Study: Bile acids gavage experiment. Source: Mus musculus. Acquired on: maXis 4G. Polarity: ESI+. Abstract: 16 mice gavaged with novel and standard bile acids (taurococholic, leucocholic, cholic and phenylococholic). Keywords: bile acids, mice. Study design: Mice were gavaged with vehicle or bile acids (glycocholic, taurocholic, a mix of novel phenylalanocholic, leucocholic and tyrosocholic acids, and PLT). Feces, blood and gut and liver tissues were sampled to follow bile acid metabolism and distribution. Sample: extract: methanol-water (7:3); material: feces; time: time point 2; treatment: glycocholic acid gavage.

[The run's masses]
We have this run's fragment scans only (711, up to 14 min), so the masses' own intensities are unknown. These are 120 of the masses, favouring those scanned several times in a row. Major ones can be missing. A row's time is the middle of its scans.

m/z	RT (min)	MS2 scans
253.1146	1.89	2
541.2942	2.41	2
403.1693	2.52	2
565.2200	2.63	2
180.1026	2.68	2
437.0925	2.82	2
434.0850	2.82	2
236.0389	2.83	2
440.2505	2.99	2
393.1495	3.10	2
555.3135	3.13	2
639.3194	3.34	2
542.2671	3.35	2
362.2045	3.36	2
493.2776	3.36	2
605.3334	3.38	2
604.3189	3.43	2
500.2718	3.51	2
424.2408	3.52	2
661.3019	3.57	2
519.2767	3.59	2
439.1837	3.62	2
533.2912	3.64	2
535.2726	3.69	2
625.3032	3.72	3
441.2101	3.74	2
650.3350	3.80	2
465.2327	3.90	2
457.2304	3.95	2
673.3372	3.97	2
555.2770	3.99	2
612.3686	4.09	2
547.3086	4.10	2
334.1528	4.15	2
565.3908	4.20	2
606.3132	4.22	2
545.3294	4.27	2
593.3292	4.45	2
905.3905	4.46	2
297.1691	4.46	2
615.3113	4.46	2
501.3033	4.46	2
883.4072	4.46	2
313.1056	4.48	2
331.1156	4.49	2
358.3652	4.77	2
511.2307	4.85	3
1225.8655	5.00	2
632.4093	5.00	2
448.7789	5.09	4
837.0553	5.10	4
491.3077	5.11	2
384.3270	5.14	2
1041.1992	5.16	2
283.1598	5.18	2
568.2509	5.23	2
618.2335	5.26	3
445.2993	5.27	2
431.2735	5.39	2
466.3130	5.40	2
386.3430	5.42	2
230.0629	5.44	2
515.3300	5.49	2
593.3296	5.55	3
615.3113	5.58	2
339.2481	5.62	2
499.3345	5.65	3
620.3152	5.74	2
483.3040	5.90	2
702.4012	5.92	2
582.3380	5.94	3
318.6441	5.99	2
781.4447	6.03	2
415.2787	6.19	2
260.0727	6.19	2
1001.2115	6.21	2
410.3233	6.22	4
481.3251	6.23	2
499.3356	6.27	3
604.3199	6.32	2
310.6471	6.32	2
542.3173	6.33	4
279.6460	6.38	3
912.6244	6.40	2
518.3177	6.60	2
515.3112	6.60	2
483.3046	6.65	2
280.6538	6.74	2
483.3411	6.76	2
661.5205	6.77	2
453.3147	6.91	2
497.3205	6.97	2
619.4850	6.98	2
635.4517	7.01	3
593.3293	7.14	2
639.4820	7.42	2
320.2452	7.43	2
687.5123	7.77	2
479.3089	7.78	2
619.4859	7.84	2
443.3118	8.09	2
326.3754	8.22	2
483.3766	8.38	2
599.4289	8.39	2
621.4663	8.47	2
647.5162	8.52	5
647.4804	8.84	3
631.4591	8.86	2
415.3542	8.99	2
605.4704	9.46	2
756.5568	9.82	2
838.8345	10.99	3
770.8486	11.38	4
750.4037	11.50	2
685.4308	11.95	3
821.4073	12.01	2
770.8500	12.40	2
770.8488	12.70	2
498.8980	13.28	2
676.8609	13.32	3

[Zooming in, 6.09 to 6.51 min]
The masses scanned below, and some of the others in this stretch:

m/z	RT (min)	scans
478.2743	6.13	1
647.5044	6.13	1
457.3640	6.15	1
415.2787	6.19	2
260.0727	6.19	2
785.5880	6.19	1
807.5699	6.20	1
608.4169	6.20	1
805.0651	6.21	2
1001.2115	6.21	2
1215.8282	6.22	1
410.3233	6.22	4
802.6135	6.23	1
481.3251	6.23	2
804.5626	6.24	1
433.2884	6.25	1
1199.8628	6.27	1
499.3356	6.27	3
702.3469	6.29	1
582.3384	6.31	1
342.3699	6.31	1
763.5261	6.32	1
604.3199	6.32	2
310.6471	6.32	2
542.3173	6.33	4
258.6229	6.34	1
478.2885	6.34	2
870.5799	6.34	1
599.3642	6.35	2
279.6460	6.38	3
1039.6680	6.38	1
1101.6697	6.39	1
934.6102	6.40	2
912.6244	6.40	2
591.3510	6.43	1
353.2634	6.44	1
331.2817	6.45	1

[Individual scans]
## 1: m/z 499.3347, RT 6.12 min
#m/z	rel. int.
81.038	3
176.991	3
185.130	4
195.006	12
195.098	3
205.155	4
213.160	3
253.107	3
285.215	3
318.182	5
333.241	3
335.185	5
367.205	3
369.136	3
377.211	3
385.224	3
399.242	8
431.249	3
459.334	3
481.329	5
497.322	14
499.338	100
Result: Losses from the precursor: H2O to 481.329.

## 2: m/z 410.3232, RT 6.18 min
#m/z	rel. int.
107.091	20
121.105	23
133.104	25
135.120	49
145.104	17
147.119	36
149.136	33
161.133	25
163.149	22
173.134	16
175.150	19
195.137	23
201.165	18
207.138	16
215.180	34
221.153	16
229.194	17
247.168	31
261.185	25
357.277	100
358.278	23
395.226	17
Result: The ion is C24H44NO4+. A better scan would help confirm this. Much of the strong signal is not assigned to this ion.

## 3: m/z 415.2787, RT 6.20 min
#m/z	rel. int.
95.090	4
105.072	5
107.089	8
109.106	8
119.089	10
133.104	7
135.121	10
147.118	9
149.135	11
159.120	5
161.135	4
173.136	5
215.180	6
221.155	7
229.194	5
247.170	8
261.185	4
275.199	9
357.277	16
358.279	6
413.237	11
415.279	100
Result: Small ions: 147.118 C11H15+.

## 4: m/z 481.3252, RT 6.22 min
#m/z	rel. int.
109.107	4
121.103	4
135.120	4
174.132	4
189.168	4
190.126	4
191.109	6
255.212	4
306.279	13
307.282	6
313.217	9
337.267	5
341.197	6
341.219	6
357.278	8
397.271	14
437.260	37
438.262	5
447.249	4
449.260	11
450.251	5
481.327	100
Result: No confident match or formula.

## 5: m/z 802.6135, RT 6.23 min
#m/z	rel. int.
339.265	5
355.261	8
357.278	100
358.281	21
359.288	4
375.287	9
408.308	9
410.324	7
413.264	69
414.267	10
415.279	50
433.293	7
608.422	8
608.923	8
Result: Tentative composition C48H84NO8+. Another ion of the same compound would help confirm this. Much of the strong signal is not assigned to this ion.

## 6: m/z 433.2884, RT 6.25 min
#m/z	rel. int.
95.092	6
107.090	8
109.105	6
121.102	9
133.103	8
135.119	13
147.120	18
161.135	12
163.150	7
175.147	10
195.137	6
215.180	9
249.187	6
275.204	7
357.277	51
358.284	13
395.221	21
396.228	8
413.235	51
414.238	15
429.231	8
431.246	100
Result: Tentative composition C24H42NaO5+. Another ion of the same compound would help confirm this. Much of the strong signal is not assigned to this ion.

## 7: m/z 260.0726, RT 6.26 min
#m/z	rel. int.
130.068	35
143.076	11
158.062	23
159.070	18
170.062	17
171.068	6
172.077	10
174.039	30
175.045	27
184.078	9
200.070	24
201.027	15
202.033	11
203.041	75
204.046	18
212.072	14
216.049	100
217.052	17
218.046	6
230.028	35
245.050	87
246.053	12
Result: Likely formula C14H13NO2S ([M+H]+, ion C14H14NO2S+). Estimated probability 0.85.
Peaks: m/z 172.077 C11H10NO+ loss of C3H4OS; m/z 175.045 C10H9NS+•; m/z 200.070 C12H10NO2+ loss of C2H4S; m/z 202.033 C11H8NOS+ loss of C3H6O; m/z 203.041 C11H9NOS+•; m/z 212.072 C13H10NO2+ loss of CH4S; m/z 216.049 C12H10NOS+ loss of C2H4O; m/z 230.028 C12H8NO2S+ loss of C2H6; m/z 245.050 C13H11NO2S+•

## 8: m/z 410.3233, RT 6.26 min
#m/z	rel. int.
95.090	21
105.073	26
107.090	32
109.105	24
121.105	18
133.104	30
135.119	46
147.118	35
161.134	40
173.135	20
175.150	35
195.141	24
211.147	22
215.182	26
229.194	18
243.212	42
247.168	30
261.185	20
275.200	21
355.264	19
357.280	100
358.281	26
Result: The ion is C24H44NO4+. A better scan would help confirm this. Much of the strong signal is not assigned to this ion.

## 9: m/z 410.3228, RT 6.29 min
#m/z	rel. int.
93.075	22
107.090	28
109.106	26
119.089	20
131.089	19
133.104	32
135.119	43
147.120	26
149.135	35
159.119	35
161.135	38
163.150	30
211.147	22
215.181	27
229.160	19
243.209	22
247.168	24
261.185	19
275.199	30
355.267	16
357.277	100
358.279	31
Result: The ion is C24H44NO4+. A better scan would help confirm this. Much of the strong signal is not assigned to this ion.

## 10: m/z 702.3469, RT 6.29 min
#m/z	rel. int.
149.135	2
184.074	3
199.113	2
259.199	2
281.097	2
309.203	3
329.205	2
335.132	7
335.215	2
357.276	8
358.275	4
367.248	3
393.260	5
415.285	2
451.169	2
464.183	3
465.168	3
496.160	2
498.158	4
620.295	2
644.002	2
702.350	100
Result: Ranked ion formulas (unconfirmed): C41H47F3N3O4+ 0.89. If right, neutral C41H46F3N3O4, [M+H]+. If C41H47F3N3O4+: fragment formulas: 259.199 C14H25F2N2+, 149.135 C8H18FO+.

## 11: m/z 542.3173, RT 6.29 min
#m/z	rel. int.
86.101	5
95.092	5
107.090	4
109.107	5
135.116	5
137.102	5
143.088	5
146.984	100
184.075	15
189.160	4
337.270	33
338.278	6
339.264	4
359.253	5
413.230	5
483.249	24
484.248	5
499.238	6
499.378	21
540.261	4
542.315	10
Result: Likely the lipid LPC 18:2 (C26H50NO7P, [M+Na]+). Estimated probability 0.72.
Peaks: m/z 135.116 C10H15+; m/z 146.984 C4H4O4P+; m/z 184.075 C12H10NO+; m/z 337.270 C19H38NaO3+; m/z 483.249 C23H41NaO7P+ loss of C3H9N; m/z 484.248 C22H40NNaO7P+ loss of C4H10

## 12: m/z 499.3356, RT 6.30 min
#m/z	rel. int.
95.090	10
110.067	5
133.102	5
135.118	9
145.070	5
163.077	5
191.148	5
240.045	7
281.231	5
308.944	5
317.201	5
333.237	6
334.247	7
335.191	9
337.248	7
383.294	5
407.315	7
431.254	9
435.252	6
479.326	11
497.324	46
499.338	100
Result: Tentative composition C24H52O8P+. The call may need more than this one scan.

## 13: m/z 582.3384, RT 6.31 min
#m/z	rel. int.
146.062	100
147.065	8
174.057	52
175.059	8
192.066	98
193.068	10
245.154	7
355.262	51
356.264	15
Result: The ion is C34H48NO7+. A better scan would help confirm this.

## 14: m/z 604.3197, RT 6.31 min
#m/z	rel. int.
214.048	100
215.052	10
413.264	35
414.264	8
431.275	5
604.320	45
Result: Tentative composition C34H47NNaO7+. Estimated probability 0.64.
Chance of each structure for C34H47NO7 [M+Na]+: 23% CC(CCC(=O)O)C1CCC2C3C(O)CC4CC(OC(=O)CC5C(=O)Nc6ccccc65)CCC4(C)C3CC(O)C12C (in silico); 77% none of these
Peaks: m/z 214.048 C10H9NNaO3+; m/z 413.264 C24H38NaO4+; m/z 604.320 precursor

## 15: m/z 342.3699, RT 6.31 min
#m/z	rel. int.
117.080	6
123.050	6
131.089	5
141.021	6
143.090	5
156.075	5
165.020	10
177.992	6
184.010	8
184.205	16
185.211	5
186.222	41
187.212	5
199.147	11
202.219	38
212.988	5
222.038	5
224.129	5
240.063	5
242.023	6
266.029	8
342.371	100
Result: Tentative composition C22H48NO+.

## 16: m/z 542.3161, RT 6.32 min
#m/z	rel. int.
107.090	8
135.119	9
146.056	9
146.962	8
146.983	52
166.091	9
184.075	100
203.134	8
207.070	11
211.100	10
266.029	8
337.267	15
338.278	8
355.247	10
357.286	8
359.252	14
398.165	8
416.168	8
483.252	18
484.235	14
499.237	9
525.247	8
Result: A weak lead: LPC 20:5, C28H48NO7P, [M+H]+. A better scan would help confirm this. Estimated probability 0.65.
Peaks: m/z 184.075 C12H10NO+; m/z 211.100 C14H13NO+•; m/z 483.252 C25H40O7P+ loss of C3H9N

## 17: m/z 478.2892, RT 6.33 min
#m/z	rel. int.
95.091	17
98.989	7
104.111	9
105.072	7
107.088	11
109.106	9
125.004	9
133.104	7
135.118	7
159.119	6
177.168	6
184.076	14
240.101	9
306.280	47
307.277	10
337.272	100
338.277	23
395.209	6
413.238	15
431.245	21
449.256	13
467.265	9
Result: The ion is C23H45NO7P+. A better scan would help confirm this.

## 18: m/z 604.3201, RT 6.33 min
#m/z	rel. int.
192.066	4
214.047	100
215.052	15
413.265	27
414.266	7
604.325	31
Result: Tentative composition C34H47NNaO7+. Estimated probability 0.64.
Chance of each structure for C34H47NO7 [M+Na]+: 23% CC(CCC(=O)O)C1CCC2C3C(O)CC4CC(OC(=O)CC5C(=O)Nc6ccccc65)CCC4(C)C3CC(O)C12C (in silico); 77% none of these
Peaks: m/z 192.066 C10H10NO3+; m/z 214.047 C10H9NNaO3+; m/z 413.265 C24H38NaO4+; m/z 604.325 precursor

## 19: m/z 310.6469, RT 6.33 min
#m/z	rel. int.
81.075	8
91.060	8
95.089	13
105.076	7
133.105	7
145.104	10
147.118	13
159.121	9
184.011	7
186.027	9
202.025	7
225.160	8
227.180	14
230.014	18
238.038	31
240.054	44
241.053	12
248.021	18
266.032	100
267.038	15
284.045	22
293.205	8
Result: No annotation.

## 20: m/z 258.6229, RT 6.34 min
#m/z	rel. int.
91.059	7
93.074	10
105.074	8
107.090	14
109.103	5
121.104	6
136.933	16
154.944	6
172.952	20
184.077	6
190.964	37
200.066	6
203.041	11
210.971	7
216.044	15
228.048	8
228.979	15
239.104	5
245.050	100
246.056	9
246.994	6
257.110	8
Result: Likely inorganic or metal-containing ion. A better scan would help confirm this. Estimated probability 0.78.

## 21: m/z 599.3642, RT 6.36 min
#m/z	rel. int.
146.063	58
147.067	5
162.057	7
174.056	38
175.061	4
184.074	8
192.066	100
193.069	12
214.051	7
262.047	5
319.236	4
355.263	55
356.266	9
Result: Likely formula C34H47NO7 ([M+NH4]+, ion C34H51N2O7+). Estimated probability 0.94.
Chance of each structure for C34H47NO7 [M+NH4]+: 15% CC(CCC(=O)O)C1CCC2C3C(O)CC4CC(OC(=O)CC5C(=O)Nc6ccccc65)CCC4(C)C3CC(O)C12C (in silico); 85% none of these
Peaks: m/z 174.056 C10H8NO2+; m/z 192.066 C10H10NO3+; m/z 214.051 C12H8NO3+; m/z 355.263 C24H35O2+

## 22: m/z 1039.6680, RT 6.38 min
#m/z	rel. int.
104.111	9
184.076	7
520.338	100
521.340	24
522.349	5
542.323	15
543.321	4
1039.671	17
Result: Comes out with scan 11, and together they fit one molecule, C26H50NO7P, as [M+Na]+ there and [2M+H]+ here. The ion is then C52H101N2O14P2+.

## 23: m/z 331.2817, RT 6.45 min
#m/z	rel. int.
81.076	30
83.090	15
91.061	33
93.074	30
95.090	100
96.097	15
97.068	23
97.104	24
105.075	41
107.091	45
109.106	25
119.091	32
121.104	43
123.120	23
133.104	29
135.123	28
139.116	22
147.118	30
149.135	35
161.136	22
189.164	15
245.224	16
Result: Tentative composition C19H39O4+. Much of the strong signal is not assigned to this ion.

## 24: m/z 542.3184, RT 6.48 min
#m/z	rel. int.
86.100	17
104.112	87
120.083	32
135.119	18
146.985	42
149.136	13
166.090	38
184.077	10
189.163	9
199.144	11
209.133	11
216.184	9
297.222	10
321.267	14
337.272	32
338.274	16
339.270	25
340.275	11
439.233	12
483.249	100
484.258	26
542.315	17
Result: A weak lead: LPC 18:2, C26H50NO7P, [M+Na]+. Estimated probability 0.58.
Peaks: m/z 146.985 C4H4O4P+; m/z 184.077 C12H10NO+; m/z 209.133 C16H17+; m/z 297.222 C21H29O+; m/z 339.270 C24H35O+; m/z 483.249 C23H41NaO7P+ loss of C3H9N

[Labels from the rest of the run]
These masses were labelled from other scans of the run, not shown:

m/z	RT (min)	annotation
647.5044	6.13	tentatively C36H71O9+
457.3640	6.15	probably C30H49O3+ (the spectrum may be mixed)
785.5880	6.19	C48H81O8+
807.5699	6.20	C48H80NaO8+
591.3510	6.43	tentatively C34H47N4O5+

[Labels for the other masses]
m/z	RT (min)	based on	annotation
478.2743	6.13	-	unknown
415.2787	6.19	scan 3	unknown
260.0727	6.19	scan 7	probably C14H13NO2S [M+H]+
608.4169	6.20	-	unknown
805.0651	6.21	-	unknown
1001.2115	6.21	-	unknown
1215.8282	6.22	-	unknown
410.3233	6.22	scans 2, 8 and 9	probably C24H44NO4+ (the spectrum may be mixed)
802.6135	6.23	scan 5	tentatively C48H84NO8+ (the spectrum may be mixed)
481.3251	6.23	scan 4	unknown
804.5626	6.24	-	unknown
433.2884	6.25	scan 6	tentatively C24H42NaO5+ (the spectrum may be mixed)
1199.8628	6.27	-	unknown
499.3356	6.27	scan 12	tentatively C24H52O8P+
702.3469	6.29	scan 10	unknown
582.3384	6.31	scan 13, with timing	probably [M+H]+ of the molecule that gives 599.3642 (C34H47NO7)
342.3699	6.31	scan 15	tentatively C22H48NO+
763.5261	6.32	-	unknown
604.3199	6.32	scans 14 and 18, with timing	probably [M+Na]+ of the molecule that gives 599.3642 (C34H47NO7)
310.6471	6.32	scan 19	unknown
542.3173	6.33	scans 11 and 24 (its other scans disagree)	likely LPC 18:2, C26H50NO7P [M+Na]+
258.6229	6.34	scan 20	probably an inorganic or metal-containing ion
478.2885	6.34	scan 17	probably C23H45NO7P+
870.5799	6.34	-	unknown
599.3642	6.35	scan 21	probably C34H47NO7 [M+NH4]+
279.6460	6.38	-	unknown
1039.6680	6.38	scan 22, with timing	probably [2M+H]+ of the molecule that gives 542.3173 (likely LPC 18:2)
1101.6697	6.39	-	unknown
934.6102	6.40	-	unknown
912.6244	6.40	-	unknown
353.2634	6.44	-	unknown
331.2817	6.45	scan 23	tentatively C19H39O4+ (the spectrum may be mixed)

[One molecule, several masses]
- At 6.33 min, 2 masses probably come from one molecule, likely LPC 18:2 (C26H50NO7P): 542.3173 [M+Na]+ and 1039.6680 [2M+H]+.
- At 6.35 min, 3 masses probably come from one molecule, C34H47NO7: 599.3642 [M+NH4]+, 582.3384 [M+H]+ and 604.3199 [M+Na]+.